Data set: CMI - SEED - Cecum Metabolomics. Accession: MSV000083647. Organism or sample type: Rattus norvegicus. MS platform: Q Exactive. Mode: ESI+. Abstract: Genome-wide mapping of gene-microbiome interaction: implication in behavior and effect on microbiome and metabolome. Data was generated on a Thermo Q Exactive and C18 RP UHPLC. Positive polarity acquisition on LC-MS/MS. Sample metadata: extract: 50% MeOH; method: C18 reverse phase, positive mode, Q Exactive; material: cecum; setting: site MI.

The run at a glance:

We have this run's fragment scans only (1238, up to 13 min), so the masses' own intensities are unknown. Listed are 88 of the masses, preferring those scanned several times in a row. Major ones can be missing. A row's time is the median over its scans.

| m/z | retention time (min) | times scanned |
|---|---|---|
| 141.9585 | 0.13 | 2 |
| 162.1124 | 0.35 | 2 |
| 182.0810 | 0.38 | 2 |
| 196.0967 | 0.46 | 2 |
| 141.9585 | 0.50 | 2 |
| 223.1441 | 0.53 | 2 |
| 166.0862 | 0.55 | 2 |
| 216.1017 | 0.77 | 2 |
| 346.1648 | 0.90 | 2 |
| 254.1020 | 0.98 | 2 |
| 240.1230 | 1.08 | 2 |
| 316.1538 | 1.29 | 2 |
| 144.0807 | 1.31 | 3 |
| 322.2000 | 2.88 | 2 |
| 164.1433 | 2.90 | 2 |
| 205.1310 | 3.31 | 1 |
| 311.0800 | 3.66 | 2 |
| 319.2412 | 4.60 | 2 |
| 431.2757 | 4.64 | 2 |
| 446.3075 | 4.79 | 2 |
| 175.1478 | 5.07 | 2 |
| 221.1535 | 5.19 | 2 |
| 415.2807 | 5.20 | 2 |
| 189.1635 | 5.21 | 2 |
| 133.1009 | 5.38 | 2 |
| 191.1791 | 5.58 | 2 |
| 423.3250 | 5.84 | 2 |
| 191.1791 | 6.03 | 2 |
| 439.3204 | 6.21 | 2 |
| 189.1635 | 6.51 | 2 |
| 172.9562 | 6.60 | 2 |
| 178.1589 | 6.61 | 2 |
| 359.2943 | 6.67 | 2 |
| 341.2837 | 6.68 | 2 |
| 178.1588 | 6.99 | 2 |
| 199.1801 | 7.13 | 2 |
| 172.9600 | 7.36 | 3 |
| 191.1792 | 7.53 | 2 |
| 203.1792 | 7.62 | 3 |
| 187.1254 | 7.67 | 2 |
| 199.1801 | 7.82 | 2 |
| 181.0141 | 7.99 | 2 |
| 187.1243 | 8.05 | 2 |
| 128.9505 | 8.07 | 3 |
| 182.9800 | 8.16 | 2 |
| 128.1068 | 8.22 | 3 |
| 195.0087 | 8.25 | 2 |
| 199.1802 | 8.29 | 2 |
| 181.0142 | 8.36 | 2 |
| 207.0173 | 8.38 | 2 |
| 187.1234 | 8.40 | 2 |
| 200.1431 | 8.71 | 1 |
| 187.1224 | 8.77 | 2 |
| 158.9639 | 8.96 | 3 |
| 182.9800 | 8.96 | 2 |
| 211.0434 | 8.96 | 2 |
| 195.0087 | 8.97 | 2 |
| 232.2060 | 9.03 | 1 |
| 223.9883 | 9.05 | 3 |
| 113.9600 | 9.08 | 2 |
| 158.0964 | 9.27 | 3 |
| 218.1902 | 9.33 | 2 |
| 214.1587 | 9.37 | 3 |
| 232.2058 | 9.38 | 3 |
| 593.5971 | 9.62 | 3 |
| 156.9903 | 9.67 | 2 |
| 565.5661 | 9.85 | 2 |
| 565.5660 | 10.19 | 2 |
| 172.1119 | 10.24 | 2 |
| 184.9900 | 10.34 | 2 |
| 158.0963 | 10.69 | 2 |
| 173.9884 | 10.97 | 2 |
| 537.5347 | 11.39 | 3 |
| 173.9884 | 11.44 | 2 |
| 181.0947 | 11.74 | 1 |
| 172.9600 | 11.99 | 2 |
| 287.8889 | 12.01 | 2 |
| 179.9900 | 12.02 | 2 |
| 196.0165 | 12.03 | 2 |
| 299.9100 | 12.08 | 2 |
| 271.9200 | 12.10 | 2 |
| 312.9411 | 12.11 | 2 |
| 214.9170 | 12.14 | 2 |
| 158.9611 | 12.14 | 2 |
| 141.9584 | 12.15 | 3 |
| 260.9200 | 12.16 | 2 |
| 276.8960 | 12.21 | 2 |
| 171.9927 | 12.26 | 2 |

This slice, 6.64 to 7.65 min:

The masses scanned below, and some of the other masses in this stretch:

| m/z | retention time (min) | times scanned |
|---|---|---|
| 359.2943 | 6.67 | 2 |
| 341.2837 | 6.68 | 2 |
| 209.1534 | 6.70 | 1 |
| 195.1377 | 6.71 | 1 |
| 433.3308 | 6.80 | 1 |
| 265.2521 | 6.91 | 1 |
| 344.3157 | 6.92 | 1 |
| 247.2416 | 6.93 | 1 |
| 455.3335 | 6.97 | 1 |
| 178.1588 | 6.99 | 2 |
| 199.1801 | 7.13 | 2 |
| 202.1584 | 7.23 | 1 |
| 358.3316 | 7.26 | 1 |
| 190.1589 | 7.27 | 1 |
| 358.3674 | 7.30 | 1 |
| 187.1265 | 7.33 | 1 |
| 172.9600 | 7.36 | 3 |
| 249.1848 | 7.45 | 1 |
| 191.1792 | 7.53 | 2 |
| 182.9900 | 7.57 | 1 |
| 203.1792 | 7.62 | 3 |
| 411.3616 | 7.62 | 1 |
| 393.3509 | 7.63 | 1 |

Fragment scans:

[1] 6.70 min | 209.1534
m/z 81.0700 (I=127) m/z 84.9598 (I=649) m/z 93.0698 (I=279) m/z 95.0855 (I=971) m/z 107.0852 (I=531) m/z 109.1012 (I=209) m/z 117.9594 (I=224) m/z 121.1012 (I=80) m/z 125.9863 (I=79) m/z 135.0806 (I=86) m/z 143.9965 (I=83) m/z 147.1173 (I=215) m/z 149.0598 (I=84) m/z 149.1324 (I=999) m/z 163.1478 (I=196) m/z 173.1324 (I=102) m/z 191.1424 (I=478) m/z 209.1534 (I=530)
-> The ion is C13H21O2+.
Peaks:
  209.1534 precursor
  191.1424 C13H19O+ (loss of H2O)
  173.1324 C13H17+ (loss of 2 H2O)
  163.1478 C12H19+ (loss of CH2O2)
  149.1324 C11H17+ (loss of C2H4O2)
  147.1173 C11H15+ (loss of C2H6O2)
  135.0806 C9H11O+ (loss of C4H10O)
  121.1012 C9H13+ (loss of C4H8O2)
  109.1012 C8H13+ (loss of C5H8O2)
  107.0852 C8H11+ (loss of C5H10O2)
  95.0855 C7H11+ (loss of C6H10O2)
  93.0698 C7H9+ (loss of C6H12O2)
  81.0700 C6H9+ (loss of C7H12O2)

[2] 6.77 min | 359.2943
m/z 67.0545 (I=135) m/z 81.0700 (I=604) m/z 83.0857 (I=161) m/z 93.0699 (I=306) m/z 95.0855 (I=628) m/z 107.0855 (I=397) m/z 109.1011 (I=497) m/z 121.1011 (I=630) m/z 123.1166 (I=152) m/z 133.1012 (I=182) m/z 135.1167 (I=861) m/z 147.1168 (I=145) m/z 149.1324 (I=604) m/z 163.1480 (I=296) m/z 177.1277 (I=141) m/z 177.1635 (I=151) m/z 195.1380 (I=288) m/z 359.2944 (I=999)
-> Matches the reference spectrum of Lithocholic acid. Formula C24H40O3, ion [M+H-H2O]+, structure CC(CCC(=O)O)C1CCC2C3CCC4CC(O)CCC4(C)C3CCC12C.
Peaks:
  359.2944 precursor
  195.1380 C12H19O2+ (loss of C12H20)
  177.1635 C13H21+ (loss of C11H18O2)
  177.1277 C12H17O+ (loss of C12H22O)
  163.1480 C12H19+ (loss of C12H20O2)
  149.1324 C11H17+
  147.1168 C11H15+
  135.1167 C10H15+
  133.1012 C10H13+
  123.1166 C9H15+
  121.1011 C9H13+
  109.1011 C8H13+
  107.0855 C8H11+
  95.0855 C7H11+
  93.0699 C7H9+
  83.0857 C6H11+
  81.0700 C6H9+
  67.0545 C5H7+

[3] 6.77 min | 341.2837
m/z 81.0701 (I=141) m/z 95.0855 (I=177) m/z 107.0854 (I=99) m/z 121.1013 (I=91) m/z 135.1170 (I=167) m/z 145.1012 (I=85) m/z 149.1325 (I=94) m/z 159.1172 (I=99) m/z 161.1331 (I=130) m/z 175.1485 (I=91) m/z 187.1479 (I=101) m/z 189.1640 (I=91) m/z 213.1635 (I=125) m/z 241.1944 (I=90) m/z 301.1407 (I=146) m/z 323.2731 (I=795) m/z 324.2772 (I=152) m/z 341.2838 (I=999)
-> Elutes with scan 2, and together they fit one molecule, C24H40O3, as [M+H-H2O]+ there and [M+H-2H2O]+ here. So this ion is probably C24H37O+.
Candidates, with the chance of each:
  CC(CCC=O)C1CCC2C3CCC4CC(O)CCC4(C)C3=CCC12C as [M+H-H2O]+ 4%
  CC(=O)CCCC1CCC2C3CC=C4CC(O)CCC4(C)C3CCC12C as [M+H-H2O]+ 3%
  Lithocholic acid, CC(CCC(=O)O)C1CCC2C3CCC4CC(O)CCC4(C)C3CCC12C as [M+H-2H2O]+ 3%
  something else 90%
Peaks:
  341.2838 precursor
  323.2731 C24H35+ (loss of H2O)
  241.1944 C18H25+ (loss of C6H12O)
  213.1635 C16H21+ (loss of C8H16O)
  189.1640 C14H21+ (loss of C10H16O)
  187.1479 C14H19+ (loss of C10H18O)
  175.1485 C13H19+ (loss of C11H18O)
  161.1331 C12H17+ (loss of C12H20O)
  159.1172 C12H15+ (loss of C12H22O)
  149.1325 C11H17+ (loss of C13H20O)
  145.1012 C11H13+ (loss of C13H24O)
  135.1170 C10H15+
  121.1013 C9H13+
  107.0854 C8H11+
  95.0855 C7H11+
  81.0701 C6H9+

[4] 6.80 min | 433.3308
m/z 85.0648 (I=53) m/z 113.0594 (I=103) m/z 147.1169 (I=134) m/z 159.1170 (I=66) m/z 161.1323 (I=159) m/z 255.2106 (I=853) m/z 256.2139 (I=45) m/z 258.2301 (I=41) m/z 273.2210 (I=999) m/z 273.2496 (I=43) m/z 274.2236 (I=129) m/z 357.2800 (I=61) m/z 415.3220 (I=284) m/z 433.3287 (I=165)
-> The ion is C27H45O4+.
Peaks:
  433.3287 precursor
  415.3220 C27H43O3+ (loss of H2O)
  357.2800 C24H37O2+ (loss of C3H8O2)
  273.2210 C19H29O+ (loss of C8H16O3)
  255.2106 C19H27+ (loss of C8H18O4)
  161.1323 C12H17+
  159.1170 C12H15+
  147.1169 C11H15+
  113.0594 C6H9O2+
  85.0648 C5H9O+

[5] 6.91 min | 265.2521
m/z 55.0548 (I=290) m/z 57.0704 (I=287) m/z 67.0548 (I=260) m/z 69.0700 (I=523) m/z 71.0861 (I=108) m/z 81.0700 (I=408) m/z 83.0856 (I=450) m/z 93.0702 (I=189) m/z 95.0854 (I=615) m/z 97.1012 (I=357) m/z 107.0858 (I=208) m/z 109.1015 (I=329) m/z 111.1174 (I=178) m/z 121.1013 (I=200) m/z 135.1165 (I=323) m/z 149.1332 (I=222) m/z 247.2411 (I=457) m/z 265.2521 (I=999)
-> FA 18:1, C18H34O2, [M+H-H2O]+ (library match). Double-bond position and branching are not determined.
Peaks:
  265.2521 precursor
  247.2411 C18H31+ (loss of H2O)
  149.1332 C11H17+ (loss of C7H16O)
  135.1165 C10H15+ (loss of C8H18O)
  121.1013 C9H13+ (loss of C9H20O)
  111.1174 C8H15+ (loss of C10H18O)
  109.1015 C8H13+ (loss of C10H20O)
  107.0858 C8H11+ (loss of C10H22O)
  97.1012 C7H13+ (loss of C11H20O)
  95.0854 C7H11+ (loss of C11H22O)
  93.0702 C7H9+ (loss of C11H24O)
  83.0856 C6H11+ (loss of C12H22O)
  81.0700 C6H9+ (loss of C12H24O)
  71.0861 C5H11+ (loss of C13H22O)
  69.0700 C5H9+ (loss of C13H24O)
  67.0548 C5H7+ (loss of C13H26O)
  57.0704 C4H9+
  55.0548 C4H7+

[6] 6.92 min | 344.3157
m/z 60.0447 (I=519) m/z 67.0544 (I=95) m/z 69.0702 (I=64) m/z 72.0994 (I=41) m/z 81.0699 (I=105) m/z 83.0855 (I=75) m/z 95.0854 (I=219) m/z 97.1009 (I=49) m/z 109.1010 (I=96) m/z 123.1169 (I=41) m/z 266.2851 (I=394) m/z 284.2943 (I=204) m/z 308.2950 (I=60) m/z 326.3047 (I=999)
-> Lipid Cer 20:0;O2 (C20H41NO3, [M+H]+); chains and positions are not fixed.
Peaks:
  326.3047 C20H40NO2+ (loss of H2O)
  308.2950 C20H38NO+ (loss of 2 H2O)
  284.2943 C18H38NO+ (loss of C2H4O2)
  266.2851 C18H36N+ (loss of C2H6O3)
  123.1169 C9H15+
  109.1010 C8H13+
  97.1009 C7H13+
  95.0854 C7H11+
  83.0855 C6H11+
  81.0699 C6H9+
  69.0702 C5H9+
  67.0544 C5H7+
  60.0447 C2H6NO+

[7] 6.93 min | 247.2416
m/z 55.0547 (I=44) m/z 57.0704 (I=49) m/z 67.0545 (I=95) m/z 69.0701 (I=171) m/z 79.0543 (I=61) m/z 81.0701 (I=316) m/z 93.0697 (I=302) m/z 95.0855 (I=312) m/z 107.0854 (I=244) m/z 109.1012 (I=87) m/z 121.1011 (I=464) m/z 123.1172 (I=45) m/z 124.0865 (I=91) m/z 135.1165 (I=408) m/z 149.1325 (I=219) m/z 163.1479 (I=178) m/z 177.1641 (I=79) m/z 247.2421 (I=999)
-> Elutes with scan 5, and together they fit one molecule, C18H34O2, as [M+H-H2O]+ there and [M+H-2H2O]+ here. That would make the ion C18H31+.
Peaks:
  247.2421 precursor
  177.1641 C13H21+ (loss of C5H10)
  163.1479 C12H19+ (loss of C6H12)
  149.1325 C11H17+ (loss of C7H14)
  135.1165 C10H15+ (loss of C8H16)
  123.1172 C9H15+ (loss of C9H16)
  121.1011 C9H13+ (loss of C9H18)
  109.1012 C8H13+ (loss of C10H18)
  107.0854 C8H11+ (loss of C10H20)
  95.0855 C7H11+ (loss of C11H20)
  93.0697 C7H9+ (loss of C11H22)
  81.0701 C6H9+ (loss of C12H22)
  79.0543 C6H7+ (loss of C12H24)
  69.0701 C5H9+ (loss of C13H22)
  67.0545 C5H7+ (loss of C13H24)
  57.0704 C4H9+ (loss of C14H22)
  55.0547 C4H7+ (loss of C14H24)

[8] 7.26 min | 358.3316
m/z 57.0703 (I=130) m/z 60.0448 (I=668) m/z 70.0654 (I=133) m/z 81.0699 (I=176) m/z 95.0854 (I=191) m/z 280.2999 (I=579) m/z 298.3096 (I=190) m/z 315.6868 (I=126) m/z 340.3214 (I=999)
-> Lipid Cer 21:0;O2 (C21H43NO3, [M+H]+); chains and positions are not fixed.
Peaks:
  340.3214 C21H42NO2+ (loss of H2O)
  298.3096 C19H40NO+ (loss of C2H4O2)
  280.2999 C19H38N+ (loss of C2H6O3)
  95.0854 C7H11+
  81.0699 C6H9+
  70.0654 C4H8N+
  60.0448 C2H6NO+
  57.0703 C4H9+

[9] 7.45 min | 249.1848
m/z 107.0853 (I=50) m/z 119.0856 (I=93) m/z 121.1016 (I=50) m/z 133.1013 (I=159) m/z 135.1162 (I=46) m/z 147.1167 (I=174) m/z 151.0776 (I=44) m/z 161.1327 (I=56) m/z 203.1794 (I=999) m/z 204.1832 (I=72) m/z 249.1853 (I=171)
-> C16H25O2+; most likely C16H24O2 as [M+H]+. No structure assigned.
Candidates for C16H24O2 [M+H]+, with the chance of each:
  CC1(C)CCCC2(C)C3CCOC(=O)C3=CCC12 6%
  CC1=CCC2C(C)(C)CCCC23C(=O)OCCC13 4%
  CC(C)C1CCC2(C)C(C)CC=C3C(=O)OC1C32 3%
  something else 87%
Peaks:
  249.1853 precursor
  203.1794 C15H23+ (loss of CH2O2)
  161.1327 C12H17+ (loss of C4H8O2)
  147.1167 C11H15+ (loss of C5H10O2)
  135.1162 C10H15+ (loss of C6H10O2)
  133.1013 C10H13+ (loss of C6H12O2)
  121.1016 C9H13+ (loss of C7H12O2)
  119.0856 C9H11+ (loss of C7H14O2)
  107.0853 C8H11+ (loss of C8H14O2)

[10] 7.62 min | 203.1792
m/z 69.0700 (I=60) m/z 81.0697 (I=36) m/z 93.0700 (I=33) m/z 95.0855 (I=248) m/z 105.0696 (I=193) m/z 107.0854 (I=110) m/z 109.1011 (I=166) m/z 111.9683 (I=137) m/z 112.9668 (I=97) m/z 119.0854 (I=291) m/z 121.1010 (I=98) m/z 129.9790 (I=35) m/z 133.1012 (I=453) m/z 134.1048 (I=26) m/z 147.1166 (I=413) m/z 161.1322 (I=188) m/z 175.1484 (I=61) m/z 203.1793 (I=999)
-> The ion is C15H23+.
Peaks:
  203.1793 precursor
  175.1484 C13H19+ (loss of C2H4)
  161.1322 C12H17+ (loss of C3H6)
  147.1166 C11H15+ (loss of C4H8)
  133.1012 C10H13+ (loss of C5H10)
  121.1010 C9H13+ (loss of C6H10)
  119.0854 C9H11+ (loss of C6H12)
  109.1011 C8H13+ (loss of C7H10)
  107.0854 C8H11+ (loss of C7H12)
  105.0696 C8H9+ (loss of C7H14)
  95.0855 C7H11+ (loss of C8H12)
  93.0700 C7H9+ (loss of C8H14)
  81.0697 C6H9+ (loss of C9H14)
  69.0700 C5H9+ (loss of C10H14)

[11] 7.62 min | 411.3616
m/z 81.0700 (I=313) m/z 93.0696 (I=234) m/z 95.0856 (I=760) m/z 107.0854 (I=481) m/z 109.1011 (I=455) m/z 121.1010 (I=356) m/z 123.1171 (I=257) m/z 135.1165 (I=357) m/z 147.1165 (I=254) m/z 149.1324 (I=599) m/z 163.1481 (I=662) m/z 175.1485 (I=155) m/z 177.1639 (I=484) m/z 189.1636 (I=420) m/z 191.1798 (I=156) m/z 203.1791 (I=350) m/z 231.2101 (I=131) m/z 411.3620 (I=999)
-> The ion is C29H47O+.
Peaks:
  411.3620 precursor
  231.2101 C17H27+ (loss of C12H20O)
  203.1791 C15H23+
  191.1798 C14H23+
  189.1636 C14H21+
  177.1639 C13H21+
  175.1485 C13H19+
  163.1481 C12H19+
  149.1324 C11H17+
  147.1165 C11H15+
  135.1165 C10H15+
  123.1171 C9H15+
  121.1010 C9H13+
  109.1011 C8H13+
  107.0854 C8H11+
  95.0856 C7H11+
  93.0696 C7H9+
  81.0700 C6H9+

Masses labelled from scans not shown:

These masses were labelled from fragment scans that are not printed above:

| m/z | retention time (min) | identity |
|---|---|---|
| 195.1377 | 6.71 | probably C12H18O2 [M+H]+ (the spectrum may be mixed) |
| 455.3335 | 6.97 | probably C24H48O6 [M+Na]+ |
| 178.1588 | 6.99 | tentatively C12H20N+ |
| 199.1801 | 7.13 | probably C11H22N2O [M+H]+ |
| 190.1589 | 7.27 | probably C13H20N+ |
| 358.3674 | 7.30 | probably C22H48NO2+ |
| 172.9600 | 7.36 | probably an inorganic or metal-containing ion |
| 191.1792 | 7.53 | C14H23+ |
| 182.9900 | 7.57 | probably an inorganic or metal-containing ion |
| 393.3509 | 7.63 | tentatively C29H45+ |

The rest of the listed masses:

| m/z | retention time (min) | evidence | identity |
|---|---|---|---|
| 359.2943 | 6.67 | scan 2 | putatively Lithocholic acid, C24H40O3 [M+H-H2O]+ |
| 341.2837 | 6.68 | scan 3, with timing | probably [M+H-2H2O]+ of the molecule that gives 359.2943 (putatively Lithocholic acid) |
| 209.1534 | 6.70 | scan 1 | C13H21O2+ |
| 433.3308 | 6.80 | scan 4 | C27H45O4+ |
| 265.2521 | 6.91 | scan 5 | putatively FA 18:1, C18H34O2 [M+H-H2O]+ |
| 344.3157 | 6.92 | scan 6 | Cer 20:0;O2, C20H41NO3 [M+H]+ |
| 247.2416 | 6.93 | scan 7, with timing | probably [M+H-2H2O]+ of the molecule that gives 265.2521 (putatively FA 18:1) |
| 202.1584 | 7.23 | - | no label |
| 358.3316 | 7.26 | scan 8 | Cer 21:0;O2, C21H43NO3 [M+H]+ |
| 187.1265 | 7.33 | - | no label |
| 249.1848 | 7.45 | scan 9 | probably C16H24O2 [M+H]+ |
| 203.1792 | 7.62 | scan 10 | C15H23+ |
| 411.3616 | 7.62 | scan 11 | C29H47O+ |

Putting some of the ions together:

- At 6.67 min, 2 masses probably come from one molecule, putatively Lithocholic acid (C24H40O3): 359.2943 [M+H-H2O]+ and 341.2837 [M+H-2H2O]+.
- At 6.91 min, 2 masses probably come from one molecule, putatively FA 18:1 (C18H34O2): 265.2521 [M+H-H2O]+ and 247.2416 [M+H-2H2O]+.